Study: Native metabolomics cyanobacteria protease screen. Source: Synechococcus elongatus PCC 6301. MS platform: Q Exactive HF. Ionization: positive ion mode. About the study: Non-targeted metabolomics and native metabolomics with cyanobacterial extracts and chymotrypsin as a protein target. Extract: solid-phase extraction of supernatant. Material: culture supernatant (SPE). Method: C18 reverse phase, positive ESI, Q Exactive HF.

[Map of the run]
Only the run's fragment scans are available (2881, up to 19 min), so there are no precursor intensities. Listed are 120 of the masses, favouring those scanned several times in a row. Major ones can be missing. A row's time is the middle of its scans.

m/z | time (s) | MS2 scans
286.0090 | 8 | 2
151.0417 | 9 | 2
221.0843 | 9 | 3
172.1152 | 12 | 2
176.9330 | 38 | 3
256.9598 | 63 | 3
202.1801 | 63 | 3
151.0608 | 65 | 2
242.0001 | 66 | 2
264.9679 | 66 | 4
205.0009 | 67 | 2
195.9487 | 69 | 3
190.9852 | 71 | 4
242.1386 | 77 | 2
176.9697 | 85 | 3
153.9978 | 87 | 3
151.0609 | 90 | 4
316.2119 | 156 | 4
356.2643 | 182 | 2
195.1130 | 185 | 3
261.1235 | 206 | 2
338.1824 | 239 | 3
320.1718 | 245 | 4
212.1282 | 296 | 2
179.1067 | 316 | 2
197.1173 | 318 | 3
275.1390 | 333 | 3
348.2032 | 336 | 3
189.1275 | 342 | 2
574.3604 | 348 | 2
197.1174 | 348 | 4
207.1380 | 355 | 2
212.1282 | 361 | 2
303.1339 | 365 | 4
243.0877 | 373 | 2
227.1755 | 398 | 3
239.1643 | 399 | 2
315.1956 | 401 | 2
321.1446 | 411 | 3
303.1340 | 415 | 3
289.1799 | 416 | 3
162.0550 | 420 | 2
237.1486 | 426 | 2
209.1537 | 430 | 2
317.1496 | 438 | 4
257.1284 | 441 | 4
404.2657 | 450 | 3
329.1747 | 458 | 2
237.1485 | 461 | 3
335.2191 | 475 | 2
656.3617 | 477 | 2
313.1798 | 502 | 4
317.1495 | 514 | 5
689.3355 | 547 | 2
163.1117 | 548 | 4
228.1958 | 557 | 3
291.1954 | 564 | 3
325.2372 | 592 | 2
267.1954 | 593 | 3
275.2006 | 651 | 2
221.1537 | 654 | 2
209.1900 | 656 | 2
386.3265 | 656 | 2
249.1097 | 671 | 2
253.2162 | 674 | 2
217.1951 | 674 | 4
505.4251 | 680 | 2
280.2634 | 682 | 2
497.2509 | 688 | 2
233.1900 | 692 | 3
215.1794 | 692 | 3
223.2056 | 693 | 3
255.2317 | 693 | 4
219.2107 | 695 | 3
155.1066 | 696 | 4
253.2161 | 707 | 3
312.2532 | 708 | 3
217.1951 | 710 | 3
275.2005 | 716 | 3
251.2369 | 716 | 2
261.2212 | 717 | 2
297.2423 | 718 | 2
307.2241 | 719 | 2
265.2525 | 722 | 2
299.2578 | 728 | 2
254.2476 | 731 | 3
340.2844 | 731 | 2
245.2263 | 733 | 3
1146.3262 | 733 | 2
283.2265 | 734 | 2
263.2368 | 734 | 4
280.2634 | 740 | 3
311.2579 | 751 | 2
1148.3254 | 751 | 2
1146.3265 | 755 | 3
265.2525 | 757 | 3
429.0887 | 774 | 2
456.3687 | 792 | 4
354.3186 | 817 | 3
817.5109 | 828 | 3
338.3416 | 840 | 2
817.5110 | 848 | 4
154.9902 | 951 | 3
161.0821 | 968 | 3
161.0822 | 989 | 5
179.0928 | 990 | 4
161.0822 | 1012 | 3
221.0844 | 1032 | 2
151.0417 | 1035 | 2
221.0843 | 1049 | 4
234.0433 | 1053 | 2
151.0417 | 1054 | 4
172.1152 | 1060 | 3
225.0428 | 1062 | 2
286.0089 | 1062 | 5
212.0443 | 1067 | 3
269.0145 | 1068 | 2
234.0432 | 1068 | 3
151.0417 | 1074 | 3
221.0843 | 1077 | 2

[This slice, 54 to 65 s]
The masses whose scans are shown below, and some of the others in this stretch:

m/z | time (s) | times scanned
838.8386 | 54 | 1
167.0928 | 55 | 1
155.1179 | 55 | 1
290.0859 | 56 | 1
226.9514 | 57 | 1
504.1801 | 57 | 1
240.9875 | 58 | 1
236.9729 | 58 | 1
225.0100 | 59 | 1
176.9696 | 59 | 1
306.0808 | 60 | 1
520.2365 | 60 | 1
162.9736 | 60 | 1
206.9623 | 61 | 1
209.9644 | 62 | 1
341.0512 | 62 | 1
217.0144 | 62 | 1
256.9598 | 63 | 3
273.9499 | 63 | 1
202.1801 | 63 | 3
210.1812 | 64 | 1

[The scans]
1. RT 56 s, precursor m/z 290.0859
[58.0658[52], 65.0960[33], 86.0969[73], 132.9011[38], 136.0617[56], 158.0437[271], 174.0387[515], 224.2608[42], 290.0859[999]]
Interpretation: [M+Na]+ of C10H13N5O4, probably Adenosine, Nc1ncnc2c1ncn2C1OC(CO)C(O)C1O. Class: Purine nucleosides.
Ranked candidates for C10H13N5O4 [M+Na]+:
Adenosine, Nc1ncnc2c1ncn2C1OC(CO)C(O)C1O, p=0.73
2'-Deoxyguanosine, N=c1nc(O)c2ncn(C3CC(O)C(CO)O3)c2[nH]1, p=0.06
something else, p=0.21
Peak assignments:
58.0658: C3H8N+
158.0437: C5H5N5Na+ loss of C5H8O4
174.0387: C5H5N5NaO+ loss of C5H8O3
290.0859: C10H13N5NaO4+ precursor

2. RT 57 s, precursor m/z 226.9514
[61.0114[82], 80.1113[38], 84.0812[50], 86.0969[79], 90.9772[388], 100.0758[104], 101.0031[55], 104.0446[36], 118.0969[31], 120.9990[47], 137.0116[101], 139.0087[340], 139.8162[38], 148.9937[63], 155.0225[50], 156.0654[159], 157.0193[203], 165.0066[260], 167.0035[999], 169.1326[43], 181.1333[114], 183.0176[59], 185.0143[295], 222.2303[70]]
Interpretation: Reads as salt cluster ion. A better scan would help confirm this.

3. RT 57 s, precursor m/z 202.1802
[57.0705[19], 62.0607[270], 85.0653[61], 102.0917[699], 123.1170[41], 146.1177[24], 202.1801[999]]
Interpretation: [M+H]+ of 4-Hydroxy-1-(2-hydroxyethyl)-2,2,6,6-tetramethylpiperidine (C11H23NO2); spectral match. CC1(C)CC(O)CC(C)(C)N1CCO.
Peak assignments:
62.0607: C2H8NO+ loss of C9H16O
85.0653: C5H9O+ loss of C6H15NO
102.0917: C5H12NO+ loss of C6H12O
123.1170: C9H15+
146.1177: C7H16NO2+ loss of C4H8
202.1801: C11H24NO2+ precursor

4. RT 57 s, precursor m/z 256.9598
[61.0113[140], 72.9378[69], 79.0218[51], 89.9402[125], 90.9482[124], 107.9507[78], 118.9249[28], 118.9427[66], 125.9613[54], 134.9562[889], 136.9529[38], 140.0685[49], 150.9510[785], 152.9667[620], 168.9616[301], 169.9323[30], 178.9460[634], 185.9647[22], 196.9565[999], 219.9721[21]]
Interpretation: Reads as inorganic or metal-containing ion.

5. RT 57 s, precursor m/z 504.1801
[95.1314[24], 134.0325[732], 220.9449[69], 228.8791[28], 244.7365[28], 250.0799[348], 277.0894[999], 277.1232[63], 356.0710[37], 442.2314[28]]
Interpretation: Ranked ion formulas (unconfirmed): C24H30N3O7S+, score 0.49. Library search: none.

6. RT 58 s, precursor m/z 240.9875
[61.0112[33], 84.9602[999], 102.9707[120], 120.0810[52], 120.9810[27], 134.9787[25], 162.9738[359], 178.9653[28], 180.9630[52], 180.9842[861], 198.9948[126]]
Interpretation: Best ion formula, uncertain: C7H7NaO6P+. Another ion of the same compound would help confirm this. Some main peaks are unassigned, so the spectrum may be mixed.

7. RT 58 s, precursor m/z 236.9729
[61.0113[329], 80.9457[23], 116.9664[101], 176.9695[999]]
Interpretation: Reads as inorganic or metal-containing ion.

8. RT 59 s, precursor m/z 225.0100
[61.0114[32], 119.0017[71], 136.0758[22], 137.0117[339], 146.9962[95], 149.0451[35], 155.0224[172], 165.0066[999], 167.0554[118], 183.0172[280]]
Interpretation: Best ion formula, uncertain: C7H10KN2O2S+.
Peak assignments:
119.0017: C4H4KN2+ loss of C3H6O2S
137.0117: C4H6KN2O+ loss of C3H4OS
146.9962: C5H4KN2O+ loss of C2H6OS
155.0224: C4H8KN2O2+ loss of C3H2S
165.0066: C5H6KN2O2+ loss of C2H4S

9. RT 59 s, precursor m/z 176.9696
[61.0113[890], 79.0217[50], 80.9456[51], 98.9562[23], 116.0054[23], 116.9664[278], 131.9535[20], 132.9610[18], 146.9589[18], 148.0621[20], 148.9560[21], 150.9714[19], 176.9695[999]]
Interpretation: Reads as inorganic or metal-containing ion.

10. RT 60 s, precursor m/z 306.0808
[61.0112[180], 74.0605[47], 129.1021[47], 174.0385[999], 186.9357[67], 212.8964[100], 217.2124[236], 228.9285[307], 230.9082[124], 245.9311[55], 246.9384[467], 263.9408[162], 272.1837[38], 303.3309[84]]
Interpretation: Best ion formula, uncertain: C10H13N5NaO5+. Another ion of the same compound would help confirm this. Some main peaks are unassigned, so the spectrum may be mixed.

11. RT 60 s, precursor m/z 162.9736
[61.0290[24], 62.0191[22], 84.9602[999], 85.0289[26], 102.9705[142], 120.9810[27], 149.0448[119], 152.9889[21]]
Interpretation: Reads as inorganic or metal-containing ion.

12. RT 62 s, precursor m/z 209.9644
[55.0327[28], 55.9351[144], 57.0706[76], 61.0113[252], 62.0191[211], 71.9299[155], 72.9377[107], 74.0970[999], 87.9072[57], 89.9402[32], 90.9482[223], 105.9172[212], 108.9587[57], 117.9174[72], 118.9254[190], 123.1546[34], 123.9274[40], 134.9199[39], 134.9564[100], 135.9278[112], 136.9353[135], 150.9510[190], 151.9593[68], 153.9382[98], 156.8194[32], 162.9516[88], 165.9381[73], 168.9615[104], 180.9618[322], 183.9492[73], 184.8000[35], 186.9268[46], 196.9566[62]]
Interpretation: Reads as inorganic or metal-containing ion.

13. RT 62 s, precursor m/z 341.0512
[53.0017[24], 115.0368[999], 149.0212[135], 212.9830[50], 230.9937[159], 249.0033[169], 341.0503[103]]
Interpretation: [M+Na]+ of C9H18O10S; probably O=S(=O)(O)CC1OC(OCC(O)CO)C(O)C(O)C1O or a near isomer. Class: Glycerolipids.
Peak assignments:
115.0368: C3H8NaO3+
341.0503: C9H18NaO10S+ precursor

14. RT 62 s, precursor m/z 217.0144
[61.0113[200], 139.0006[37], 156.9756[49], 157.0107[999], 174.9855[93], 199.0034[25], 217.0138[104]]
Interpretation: Best ion formula, uncertain: C6H10NaO5S+. The call may need more than this one scan.
Peak assignments:
61.0113: C2H5S+ loss of C4H5NaO5
157.0107: C4H6NaO5+ loss of C2H4S
217.0138: C6H10NaO5S+ precursor

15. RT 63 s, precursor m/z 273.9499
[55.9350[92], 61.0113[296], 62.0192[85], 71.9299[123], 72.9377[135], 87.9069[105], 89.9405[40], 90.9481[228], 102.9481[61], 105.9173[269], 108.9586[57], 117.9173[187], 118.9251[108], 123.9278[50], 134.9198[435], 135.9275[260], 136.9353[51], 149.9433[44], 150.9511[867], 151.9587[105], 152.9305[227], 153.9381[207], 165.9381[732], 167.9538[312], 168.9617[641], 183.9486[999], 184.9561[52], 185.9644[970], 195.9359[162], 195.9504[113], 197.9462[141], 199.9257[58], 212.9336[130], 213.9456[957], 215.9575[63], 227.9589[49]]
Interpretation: Reads as inorganic or metal-containing ion.

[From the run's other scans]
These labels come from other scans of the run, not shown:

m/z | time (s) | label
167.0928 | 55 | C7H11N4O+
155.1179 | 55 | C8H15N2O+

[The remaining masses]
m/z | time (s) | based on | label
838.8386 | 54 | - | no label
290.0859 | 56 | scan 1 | likely Adenosine, C10H13N5O4 [M+Na]+
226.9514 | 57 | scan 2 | probably a salt cluster ion
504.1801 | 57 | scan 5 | no label
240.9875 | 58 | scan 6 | tentatively C7H7NaO6P+ (the spectrum may be mixed)
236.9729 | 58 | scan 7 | probably an inorganic or metal-containing ion
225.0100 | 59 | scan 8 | tentatively C7H10KN2O2S+
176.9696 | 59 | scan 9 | probably an inorganic or metal-containing ion
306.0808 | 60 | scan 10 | tentatively C10H13N5NaO5+ (the spectrum may be mixed)
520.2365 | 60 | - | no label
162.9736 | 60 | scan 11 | probably an inorganic or metal-containing ion
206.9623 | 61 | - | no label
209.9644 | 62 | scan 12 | probably an inorganic or metal-containing ion
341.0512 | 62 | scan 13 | likely O=S(=O)(O)CC1OC(OCC(O)CO)C(O)C(O)C1O or an isomer, C9H18O10S [M+Na]+
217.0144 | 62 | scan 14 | tentatively C6H10NaO5S+
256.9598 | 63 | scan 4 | probably an inorganic or metal-containing ion
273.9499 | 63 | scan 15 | probably an inorganic or metal-containing ion
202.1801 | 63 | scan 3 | putatively 4-Hydroxy-1-(2-hydroxyethyl)-2,2,6,6-tetramethylpiperidine, C11H23NO2 [M+H]+, usually a lab contaminant
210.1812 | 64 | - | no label